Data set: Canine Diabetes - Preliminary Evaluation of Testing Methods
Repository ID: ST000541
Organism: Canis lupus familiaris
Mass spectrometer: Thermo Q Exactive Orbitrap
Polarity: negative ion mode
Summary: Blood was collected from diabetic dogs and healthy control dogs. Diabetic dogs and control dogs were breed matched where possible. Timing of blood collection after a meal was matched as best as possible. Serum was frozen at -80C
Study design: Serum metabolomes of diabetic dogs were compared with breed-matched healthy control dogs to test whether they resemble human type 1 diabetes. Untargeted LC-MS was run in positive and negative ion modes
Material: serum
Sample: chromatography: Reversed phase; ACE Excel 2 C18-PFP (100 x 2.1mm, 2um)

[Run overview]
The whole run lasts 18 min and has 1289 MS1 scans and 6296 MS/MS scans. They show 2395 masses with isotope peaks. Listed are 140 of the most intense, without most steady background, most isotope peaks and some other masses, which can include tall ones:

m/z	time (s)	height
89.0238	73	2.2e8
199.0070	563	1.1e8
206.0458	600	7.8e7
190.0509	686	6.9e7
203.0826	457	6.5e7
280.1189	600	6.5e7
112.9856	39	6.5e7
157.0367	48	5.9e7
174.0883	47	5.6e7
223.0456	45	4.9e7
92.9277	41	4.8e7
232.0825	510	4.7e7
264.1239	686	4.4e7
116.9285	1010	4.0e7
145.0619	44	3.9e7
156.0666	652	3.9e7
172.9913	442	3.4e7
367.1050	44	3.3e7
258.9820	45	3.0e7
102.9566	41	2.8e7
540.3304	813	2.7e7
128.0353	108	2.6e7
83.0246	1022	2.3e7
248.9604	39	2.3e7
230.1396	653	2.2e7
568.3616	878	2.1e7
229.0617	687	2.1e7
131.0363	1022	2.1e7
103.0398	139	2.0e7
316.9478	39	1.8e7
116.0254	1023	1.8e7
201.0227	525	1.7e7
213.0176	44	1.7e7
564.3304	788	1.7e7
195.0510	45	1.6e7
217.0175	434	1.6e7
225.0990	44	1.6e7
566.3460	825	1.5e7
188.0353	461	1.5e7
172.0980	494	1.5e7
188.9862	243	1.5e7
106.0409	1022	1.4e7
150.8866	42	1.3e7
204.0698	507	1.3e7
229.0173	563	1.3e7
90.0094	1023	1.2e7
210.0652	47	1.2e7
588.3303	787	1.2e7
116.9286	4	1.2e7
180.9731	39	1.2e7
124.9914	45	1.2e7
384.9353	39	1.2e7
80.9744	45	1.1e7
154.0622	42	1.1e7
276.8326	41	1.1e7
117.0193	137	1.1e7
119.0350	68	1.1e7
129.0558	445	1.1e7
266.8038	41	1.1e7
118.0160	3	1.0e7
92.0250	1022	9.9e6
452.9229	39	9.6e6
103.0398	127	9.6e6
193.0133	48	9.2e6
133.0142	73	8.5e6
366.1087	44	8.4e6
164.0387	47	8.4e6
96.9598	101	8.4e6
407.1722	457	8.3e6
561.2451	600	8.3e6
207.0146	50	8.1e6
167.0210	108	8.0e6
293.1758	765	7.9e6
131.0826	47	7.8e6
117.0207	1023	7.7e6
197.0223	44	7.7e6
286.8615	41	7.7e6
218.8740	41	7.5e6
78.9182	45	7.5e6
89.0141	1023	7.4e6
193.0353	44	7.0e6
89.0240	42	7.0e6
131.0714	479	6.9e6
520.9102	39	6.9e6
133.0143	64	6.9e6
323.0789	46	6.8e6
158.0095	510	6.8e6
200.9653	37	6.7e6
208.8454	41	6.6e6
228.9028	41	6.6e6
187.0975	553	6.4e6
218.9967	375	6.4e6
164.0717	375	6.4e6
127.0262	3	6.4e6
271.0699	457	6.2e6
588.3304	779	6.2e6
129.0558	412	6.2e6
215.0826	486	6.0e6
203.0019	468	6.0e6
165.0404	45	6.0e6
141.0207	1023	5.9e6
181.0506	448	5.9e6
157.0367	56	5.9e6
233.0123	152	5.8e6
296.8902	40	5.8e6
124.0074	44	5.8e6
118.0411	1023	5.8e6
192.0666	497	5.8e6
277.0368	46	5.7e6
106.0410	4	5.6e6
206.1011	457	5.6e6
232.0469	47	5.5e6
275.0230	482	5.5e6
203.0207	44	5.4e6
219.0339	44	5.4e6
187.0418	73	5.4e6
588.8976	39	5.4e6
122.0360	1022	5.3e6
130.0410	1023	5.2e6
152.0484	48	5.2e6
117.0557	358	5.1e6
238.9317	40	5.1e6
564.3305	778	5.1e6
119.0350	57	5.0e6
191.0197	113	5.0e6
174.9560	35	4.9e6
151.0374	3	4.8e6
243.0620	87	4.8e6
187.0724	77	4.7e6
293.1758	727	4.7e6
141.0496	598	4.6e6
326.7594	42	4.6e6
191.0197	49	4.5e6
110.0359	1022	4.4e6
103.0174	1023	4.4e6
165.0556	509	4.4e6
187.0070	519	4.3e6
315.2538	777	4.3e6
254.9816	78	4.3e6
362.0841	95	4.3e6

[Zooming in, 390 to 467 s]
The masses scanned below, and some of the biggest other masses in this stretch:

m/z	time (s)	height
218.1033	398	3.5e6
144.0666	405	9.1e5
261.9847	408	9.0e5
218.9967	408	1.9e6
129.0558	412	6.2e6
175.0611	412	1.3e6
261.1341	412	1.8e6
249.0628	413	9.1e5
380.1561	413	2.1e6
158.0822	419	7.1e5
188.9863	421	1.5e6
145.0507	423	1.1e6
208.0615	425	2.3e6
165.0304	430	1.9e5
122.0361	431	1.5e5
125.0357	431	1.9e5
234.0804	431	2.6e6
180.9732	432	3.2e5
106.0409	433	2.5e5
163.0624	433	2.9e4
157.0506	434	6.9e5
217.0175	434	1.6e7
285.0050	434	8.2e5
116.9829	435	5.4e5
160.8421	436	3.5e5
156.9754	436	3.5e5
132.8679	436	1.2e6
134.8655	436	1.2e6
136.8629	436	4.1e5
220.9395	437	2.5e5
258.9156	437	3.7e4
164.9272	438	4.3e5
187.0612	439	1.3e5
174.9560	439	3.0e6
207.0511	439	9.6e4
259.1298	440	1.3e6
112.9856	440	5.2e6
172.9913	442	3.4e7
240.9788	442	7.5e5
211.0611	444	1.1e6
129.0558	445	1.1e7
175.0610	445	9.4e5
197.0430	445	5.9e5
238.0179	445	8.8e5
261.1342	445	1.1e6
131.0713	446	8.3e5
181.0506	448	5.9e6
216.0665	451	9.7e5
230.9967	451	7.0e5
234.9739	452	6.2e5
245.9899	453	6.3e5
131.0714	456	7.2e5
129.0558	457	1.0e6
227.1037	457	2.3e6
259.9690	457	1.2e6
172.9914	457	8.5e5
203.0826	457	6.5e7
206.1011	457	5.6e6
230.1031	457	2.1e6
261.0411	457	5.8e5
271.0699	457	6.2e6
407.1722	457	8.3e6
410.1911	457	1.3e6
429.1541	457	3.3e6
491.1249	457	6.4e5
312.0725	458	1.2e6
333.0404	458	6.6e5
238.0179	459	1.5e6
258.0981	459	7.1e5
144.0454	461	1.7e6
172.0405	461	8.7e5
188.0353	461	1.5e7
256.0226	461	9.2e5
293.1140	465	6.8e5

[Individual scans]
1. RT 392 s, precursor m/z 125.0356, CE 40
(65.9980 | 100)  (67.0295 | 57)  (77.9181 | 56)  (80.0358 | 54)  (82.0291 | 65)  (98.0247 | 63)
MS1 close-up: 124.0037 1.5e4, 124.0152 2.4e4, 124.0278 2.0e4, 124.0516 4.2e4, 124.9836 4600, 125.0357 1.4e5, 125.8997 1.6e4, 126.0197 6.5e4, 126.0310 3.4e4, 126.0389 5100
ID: Ion C5H5N2O2-, likely [M-H]- of C5H6N2O2; structure open. Estimated probability 0.72.
Peak assignments: m/z 65.9980 C3NO- | m/z 67.0295 C3H3N2- | m/z 82.0291 C4H4NO- | m/z 98.0247 C4H4NO2-

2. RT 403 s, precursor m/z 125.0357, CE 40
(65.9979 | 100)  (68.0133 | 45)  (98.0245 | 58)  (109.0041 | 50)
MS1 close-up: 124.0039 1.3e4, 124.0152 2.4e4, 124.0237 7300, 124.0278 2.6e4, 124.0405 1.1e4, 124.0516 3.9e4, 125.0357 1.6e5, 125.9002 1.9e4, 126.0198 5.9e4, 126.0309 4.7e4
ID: Ion C5H5N2O2-, likely [M-H]- of C5H6N2O2; structure open. Estimated probability 0.90.
Peak assignments: m/z 65.9979 C3NO- | m/z 68.0133 C3H2NO- | m/z 98.0245 C4H4NO2- | m/z 109.0041 C4HN2O2-

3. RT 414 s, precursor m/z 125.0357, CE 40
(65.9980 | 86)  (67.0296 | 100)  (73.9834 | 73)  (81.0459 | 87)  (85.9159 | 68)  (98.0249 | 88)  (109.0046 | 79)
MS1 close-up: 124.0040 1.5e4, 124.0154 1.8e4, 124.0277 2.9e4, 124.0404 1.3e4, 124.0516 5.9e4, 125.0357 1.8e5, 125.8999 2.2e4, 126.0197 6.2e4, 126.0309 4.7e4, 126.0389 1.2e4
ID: Ion C5H5N2O2-, likely [M-H]- of C5H6N2O2; structure open. Estimated probability 0.98.
Chance of each structure for C5H6N2O2 [M-H]-: 0.35 1-Imidazoleacetic acid, O=C(O)Cn1ccnc1 | 0.04 5-methyl-1,3-diazabicyclo[3.1.0]hexane-2,4-dione, CC12CN1C(=O)NC2=O | 0.03 1,2,4,6-tetrahydrofuro[3,4-c]pyrazol-3-one, O=c1[nH][nH]c2c1COC2 | 0.58 other
Peak assignments: m/z 65.9980 C3NO- | m/z 67.0296 C3H3N2- | m/z 81.0459 C4H5N2- | m/z 98.0249 C4H4NO2- | m/z 109.0046 C4HN2O2-

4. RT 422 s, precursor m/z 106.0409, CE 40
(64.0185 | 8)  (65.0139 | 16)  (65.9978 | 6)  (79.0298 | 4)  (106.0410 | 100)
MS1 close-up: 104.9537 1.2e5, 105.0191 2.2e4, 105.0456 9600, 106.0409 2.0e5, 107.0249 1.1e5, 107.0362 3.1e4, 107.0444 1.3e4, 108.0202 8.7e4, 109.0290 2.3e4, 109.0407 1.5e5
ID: Ion C5H4N3-, likely [M-H]- of C5H5N3; structure open. Estimated probability 0.97.
Peak assignments: m/z 64.0185 C4H2N- | m/z 65.0139 C3HN2- | m/z 79.0298 C4H3N2- | m/z 106.0410 C5H4N3- precursor

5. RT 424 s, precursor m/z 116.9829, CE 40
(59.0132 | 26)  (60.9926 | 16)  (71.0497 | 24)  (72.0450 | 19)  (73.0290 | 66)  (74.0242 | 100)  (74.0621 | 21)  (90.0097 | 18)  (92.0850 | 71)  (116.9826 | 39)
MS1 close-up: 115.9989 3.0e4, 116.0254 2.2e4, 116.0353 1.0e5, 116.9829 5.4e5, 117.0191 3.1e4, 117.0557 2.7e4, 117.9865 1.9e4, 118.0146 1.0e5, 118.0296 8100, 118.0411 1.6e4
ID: Ion C3HO5-, likely [M-H]- of C3H2O5; structure open. Some main peaks are unassigned, so the spectrum may be mixed.

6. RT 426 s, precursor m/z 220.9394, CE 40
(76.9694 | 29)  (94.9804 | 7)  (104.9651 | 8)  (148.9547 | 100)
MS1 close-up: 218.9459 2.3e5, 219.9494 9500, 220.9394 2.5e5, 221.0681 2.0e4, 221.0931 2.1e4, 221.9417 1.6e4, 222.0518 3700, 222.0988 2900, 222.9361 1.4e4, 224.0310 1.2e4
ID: Reads as inorganic or metal-containing ion. Estimated probability 0.80.

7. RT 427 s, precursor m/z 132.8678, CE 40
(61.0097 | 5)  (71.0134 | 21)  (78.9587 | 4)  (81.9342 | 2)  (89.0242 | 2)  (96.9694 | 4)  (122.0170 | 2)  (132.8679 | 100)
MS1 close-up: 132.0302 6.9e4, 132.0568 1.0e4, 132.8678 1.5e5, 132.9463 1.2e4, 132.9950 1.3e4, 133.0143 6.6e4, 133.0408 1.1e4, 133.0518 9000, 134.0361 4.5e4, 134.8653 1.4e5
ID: No formula scored well. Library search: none.

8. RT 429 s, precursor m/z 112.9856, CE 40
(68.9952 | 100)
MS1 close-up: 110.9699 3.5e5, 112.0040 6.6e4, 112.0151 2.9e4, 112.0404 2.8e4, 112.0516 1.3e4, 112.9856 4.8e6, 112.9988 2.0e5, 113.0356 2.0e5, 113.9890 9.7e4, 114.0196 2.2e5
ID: [M-H]- of C2HF3O2, probably Trifluoroacetic acid, O=C(O)C(F)(F)F. Estimated probability 0.81.
Chance of each structure for C2HF3O2 [M-H]-: 0.81 Trifluoroacetic acid, O=C(O)C(F)(F)F | 0.19 other
Peak assignments: m/z 68.9952 CF3-

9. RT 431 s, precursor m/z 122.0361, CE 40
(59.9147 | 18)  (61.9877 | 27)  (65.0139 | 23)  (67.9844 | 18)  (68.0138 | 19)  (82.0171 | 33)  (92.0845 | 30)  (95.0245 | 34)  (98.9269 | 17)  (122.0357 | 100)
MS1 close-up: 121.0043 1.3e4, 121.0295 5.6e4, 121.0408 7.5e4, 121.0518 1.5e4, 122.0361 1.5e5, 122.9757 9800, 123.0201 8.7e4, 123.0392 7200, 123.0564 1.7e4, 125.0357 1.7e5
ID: Composition C5H4N3O-; not identified further. A better scan would help confirm this.

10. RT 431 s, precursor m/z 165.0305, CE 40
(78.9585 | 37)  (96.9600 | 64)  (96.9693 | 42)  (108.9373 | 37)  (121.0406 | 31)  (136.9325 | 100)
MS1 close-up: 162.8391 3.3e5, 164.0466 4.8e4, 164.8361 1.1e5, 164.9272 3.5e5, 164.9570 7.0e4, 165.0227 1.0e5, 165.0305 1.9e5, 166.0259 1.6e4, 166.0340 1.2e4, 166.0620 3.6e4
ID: Reads as inorganic or metal-containing ion. Estimated probability 0.65. The spectrum may be mixed.

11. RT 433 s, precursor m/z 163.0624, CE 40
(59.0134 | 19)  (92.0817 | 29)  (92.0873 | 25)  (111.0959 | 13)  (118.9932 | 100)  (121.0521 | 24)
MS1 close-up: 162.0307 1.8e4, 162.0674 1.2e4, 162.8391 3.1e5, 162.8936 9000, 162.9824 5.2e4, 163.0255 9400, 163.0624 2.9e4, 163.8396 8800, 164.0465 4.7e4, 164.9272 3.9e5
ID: No formula scored well. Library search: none. The spectrum may be mixed.

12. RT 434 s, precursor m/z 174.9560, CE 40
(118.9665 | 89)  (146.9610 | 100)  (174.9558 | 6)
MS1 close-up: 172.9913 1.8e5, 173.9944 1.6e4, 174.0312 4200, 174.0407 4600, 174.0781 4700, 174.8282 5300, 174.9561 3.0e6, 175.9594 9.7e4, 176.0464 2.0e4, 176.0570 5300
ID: Reads as calcium adduct ion (CaC3H3O6-). Estimated probability 0.89.

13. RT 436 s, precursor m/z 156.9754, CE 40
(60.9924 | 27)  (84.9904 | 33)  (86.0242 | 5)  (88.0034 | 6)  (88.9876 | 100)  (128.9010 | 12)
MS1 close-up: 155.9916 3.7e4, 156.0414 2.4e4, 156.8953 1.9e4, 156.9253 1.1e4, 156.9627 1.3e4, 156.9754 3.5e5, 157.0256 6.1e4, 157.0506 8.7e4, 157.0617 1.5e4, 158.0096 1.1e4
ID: Reads as magnesium adduct ion (MgC5H2O3Na-). Estimated probability 0.51.

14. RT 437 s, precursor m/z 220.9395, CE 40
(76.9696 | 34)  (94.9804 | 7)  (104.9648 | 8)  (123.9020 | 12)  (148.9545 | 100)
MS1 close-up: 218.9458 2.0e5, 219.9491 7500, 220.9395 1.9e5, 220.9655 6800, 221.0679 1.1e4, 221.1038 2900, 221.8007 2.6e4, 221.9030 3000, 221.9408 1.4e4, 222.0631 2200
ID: Reads as inorganic or metal-containing ion. Estimated probability 0.80.

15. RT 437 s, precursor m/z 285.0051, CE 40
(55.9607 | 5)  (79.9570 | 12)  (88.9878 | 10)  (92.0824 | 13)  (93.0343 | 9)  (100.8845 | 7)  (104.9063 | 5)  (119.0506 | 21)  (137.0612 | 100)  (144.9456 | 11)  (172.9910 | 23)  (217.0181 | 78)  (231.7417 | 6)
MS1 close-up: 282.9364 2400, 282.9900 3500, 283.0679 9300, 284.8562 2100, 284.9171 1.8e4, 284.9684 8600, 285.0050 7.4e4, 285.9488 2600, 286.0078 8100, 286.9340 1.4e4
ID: Ion C9H10NaO7S-, likely [M-H+HCOONa]- of C8H10O5S; structure open. Estimated probability 0.89. Class: Organic sulfuric acids and derivatives. Another ion of the same compound would help confirm this.
Peak assignments: m/z 88.9878 C2HO4- | m/z 93.0343 C6H5O- | m/z 119.0506 C8H7O- | m/z 137.0612 C8H9O2- | m/z 172.9910 C6H5O4S- | m/z 217.0181 C8H9O5S-

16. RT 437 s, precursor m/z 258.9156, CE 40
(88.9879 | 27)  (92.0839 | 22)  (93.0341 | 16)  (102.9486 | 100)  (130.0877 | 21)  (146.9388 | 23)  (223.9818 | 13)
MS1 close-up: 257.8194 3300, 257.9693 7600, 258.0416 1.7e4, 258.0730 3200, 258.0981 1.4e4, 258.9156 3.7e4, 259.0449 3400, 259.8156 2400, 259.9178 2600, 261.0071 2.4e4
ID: No formula scored well. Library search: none.

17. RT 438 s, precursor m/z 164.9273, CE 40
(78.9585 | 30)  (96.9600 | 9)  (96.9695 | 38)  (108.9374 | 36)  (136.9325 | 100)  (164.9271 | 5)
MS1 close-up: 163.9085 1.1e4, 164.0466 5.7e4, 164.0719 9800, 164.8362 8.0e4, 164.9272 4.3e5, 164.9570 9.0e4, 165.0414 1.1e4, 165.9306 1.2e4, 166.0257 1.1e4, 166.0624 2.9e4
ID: Reads as inorganic or metal-containing ion. Estimated probability 0.80.

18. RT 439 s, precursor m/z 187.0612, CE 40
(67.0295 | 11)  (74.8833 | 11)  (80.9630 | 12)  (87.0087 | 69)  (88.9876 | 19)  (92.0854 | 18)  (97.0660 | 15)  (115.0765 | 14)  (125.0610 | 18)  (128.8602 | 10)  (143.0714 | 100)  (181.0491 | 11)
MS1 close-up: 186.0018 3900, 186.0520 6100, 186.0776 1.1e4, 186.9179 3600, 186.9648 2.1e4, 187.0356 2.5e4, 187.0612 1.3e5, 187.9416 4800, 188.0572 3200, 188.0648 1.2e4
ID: Ion C8H11O5-, likely [M-H]- of C8H12O5; structure open. Estimated probability 0.92.
Peak assignments: m/z 87.0087 C3H3O3- | m/z 88.9876 C2HO4- | m/z 97.0660 C6H9O- | m/z 115.0765 C6H11O2- | m/z 125.0610 C7H9O2- | m/z 143.0714 C7H11O3-

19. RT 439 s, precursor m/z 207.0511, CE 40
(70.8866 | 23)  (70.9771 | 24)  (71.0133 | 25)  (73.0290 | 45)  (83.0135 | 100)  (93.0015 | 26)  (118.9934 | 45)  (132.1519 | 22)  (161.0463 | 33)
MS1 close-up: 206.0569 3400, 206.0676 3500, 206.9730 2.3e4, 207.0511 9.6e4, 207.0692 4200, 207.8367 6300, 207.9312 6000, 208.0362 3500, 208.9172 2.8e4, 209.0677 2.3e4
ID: Composition C7H11O7-; not identified further. Estimated probability 1.00.
Peak assignments: m/z 71.0133 C3H3O2- | m/z 73.0290 C3H5O2- | m/z 83.0135 C4H3O2- | m/z 161.0463 C6H9O5-

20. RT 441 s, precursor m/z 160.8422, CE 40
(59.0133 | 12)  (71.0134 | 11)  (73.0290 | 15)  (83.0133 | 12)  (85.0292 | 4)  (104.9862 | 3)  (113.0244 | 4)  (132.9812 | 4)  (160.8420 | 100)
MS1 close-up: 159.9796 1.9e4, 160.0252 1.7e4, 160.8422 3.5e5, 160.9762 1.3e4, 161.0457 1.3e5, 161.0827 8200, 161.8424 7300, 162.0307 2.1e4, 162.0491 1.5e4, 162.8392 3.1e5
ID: No formula scored well. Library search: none.

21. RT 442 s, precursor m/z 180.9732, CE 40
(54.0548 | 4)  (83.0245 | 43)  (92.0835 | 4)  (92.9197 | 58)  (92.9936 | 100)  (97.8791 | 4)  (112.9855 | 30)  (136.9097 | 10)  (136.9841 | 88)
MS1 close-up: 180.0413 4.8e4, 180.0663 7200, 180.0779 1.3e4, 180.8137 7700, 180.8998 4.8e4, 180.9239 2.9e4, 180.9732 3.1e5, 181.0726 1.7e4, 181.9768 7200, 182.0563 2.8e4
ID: Reads as inorganic or metal-containing ion. Estimated probability 0.80.

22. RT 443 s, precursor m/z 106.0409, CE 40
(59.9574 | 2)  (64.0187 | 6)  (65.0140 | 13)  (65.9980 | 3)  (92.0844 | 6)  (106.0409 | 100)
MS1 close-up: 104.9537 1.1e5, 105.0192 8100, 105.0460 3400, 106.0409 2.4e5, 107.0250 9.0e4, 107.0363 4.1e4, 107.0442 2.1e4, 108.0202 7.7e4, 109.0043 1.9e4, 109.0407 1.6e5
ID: Tentative composition C5H4N3-. Estimated probability 0.53.
Peak assignments: m/z 64.0187 C4H2N- | m/z 65.0140 C3HN2- | m/z 106.0409 C5H4N3- precursor

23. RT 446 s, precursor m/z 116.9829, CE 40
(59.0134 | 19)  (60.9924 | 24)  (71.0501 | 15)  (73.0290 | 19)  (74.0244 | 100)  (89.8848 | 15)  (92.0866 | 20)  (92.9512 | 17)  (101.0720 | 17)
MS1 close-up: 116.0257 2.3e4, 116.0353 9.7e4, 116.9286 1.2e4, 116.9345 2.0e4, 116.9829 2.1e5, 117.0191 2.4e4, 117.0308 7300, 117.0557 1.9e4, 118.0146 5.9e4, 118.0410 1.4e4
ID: Ion C3HO5-, likely [M-H]- of C3H2O5; structure open. Some main peaks are unassigned, so the spectrum may be mixed.

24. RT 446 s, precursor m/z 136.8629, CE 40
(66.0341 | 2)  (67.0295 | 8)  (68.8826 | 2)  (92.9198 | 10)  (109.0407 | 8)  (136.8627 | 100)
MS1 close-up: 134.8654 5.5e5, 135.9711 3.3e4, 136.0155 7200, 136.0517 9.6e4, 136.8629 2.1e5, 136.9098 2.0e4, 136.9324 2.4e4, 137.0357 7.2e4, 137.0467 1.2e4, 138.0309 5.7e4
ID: Reads as inorganic or metal-containing ion. A better scan would help confirm this. Estimated probability 0.78.

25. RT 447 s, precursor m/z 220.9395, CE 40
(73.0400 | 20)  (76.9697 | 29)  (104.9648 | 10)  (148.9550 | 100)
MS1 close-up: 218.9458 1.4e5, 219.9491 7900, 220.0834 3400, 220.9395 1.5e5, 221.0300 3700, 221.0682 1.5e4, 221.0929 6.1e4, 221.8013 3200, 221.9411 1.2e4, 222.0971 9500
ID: Reads as inorganic or metal-containing ion. Estimated probability 0.80.

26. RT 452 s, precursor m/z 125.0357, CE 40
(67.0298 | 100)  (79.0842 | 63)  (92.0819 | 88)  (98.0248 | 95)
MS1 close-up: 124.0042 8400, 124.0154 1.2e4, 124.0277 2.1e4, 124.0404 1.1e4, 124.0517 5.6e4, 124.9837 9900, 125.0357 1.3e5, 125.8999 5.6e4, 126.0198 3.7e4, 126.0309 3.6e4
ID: Ion C5H5N2O2-, likely [M-H]- of C5H6N2O2; structure open. Estimated probability 0.89.
Chance of each structure for C5H6N2O2 [M-H]-: 0.36 1-Imidazoleacetic acid, O=C(O)Cn1ccnc1 | 0.64 other
Peak assignments: m/z 67.0298 C3H3N2- | m/z 98.0248 C4H4NO2-

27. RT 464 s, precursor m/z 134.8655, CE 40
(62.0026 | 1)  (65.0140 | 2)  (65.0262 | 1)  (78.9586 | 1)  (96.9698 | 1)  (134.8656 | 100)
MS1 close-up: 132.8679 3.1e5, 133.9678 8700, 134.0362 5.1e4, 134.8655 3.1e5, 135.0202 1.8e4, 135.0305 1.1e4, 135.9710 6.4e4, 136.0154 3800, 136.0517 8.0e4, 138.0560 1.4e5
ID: Reads as inorganic or metal-containing ion. A better scan would help confirm this. Estimated probability 0.76.

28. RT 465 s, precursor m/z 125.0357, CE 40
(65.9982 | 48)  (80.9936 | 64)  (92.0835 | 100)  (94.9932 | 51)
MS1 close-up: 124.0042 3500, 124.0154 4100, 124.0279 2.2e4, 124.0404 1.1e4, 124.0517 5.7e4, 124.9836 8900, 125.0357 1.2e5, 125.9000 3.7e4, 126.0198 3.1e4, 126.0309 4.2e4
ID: Composition C5H5N2O2-; not identified further. A better scan would help confirm this. Some main peaks are unassigned, so the spectrum may be mixed.

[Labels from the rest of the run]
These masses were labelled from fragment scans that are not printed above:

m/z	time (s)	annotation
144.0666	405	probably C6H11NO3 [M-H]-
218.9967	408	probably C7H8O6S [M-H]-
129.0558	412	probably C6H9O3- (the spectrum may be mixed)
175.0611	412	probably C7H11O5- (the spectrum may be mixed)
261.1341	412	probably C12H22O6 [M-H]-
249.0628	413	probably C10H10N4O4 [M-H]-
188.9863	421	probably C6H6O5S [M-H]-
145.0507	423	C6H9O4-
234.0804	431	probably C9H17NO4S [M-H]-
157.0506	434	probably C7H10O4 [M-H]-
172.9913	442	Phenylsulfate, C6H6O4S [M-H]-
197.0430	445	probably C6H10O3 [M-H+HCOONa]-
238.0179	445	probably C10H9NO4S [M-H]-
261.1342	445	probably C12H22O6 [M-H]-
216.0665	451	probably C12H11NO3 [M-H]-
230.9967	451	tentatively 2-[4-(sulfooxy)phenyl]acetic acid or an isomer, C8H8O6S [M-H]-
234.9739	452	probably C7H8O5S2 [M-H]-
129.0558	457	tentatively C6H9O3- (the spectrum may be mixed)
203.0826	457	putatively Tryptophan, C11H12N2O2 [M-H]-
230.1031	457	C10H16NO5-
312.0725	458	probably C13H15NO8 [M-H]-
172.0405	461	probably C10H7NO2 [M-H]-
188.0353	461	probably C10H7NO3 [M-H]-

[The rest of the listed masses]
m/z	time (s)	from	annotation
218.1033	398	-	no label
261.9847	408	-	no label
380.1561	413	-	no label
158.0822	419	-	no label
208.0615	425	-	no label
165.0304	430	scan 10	probably an inorganic or metal-containing ion
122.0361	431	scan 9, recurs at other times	probably C5H4N3O- (perhaps background, or a peak's tail)
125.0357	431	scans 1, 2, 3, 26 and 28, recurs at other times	probably C5H6N2O2 [M-H]- (perhaps background, or a peak's tail)
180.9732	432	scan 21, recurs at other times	probably an inorganic or metal-containing ion (perhaps background, or a peak's tail)
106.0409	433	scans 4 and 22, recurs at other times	probably C5H5N3 [M-H]- (perhaps background, or a peak's tail)
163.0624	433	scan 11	no label
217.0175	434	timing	probably [M-H]- of the molecule that gives 285.0050 (C8H10O5S)
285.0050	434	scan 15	probably C8H10O5S [M-H+HCOONa]-
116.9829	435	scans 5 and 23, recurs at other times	probably C3H2O5 [M-H]- (the spectrum may be mixed) (perhaps background, or a peak's tail)
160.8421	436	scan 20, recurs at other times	no label (perhaps background, or a peak's tail)
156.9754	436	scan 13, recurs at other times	probably a magnesium adduct ion (perhaps background, or a peak's tail)
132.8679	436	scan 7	no label
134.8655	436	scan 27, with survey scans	probably an isotope peak of 132.8679
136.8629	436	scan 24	probably an inorganic or metal-containing ion
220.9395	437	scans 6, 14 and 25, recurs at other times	probably an inorganic or metal-containing ion (perhaps background, or a peak's tail)
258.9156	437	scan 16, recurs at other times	no label (perhaps background, or a peak's tail)
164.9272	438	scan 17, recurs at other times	probably an inorganic or metal-containing ion (perhaps background, or a peak's tail)
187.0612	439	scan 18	probably C8H12O5 [M-H]-
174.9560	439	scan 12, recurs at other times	probably a calcium adduct ion (perhaps background, or a peak's tail)
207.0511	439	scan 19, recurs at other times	C7H11O7- (perhaps background, or a peak's tail)
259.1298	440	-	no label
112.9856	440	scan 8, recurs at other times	likely Trifluoroacetic acid, C2HF3O2 [M-H]-, usually a lab contaminant (perhaps background, or a peak's tail)
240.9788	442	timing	probably [M-H+HCOONa]- of the molecule that gives 172.9913 (Phenylsulfate)
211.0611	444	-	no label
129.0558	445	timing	probably [M-H]- of the molecule that gives 197.0430 (C6H10O3)
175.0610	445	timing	probably [M+HCOO]- of the molecule that gives 197.0430 (C6H10O3)
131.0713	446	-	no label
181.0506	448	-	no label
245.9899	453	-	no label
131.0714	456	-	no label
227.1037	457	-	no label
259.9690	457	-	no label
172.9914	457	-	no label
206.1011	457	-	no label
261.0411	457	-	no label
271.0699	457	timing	probably [M-H+HCOONa]- of the molecule that gives 203.0826 (putatively Tryptophan)
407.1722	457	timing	probably [2M-H]- of the molecule that gives 203.0826 (putatively Tryptophan)
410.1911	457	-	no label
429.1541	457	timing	probably [2M+Na-2H]- of the molecule that gives 203.0826 (putatively Tryptophan)
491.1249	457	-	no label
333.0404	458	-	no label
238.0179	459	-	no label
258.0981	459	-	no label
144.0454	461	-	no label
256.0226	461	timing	probably [M-H+HCOONa]- of the molecule that gives 188.0353 (C10H7NO3)
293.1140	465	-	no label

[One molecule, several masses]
- At 434 s, 2 masses probably come from one molecule, C8H10O5S: 285.0050 [M-H+HCOONa]- and 217.0175 [M-H]-.
- At 442 s, 2 masses probably come from one molecule, Phenylsulfate (C6H6O4S): 172.9913 [M-H]- and 240.9788 [M-H+HCOONa]-.
- At 445 s, 3 masses probably come from one molecule, C6H10O3: 197.0430 [M-H+HCOONa]-, 129.0558 [M-H]- and 175.0610 [M+HCOO]-.
- At 457 s, 4 masses probably come from one molecule, putatively Tryptophan (C11H12N2O2): 203.0826 [M-H]-, 271.0699 [M-H+HCOONa]-, 407.1722 [2M-H]- and 429.1541 [2M+Na-2H]-.
- At 461 s, 2 masses probably come from one molecule, C10H7NO3: 188.0353 [M-H]- and 256.0226 [M-H+HCOONa]-.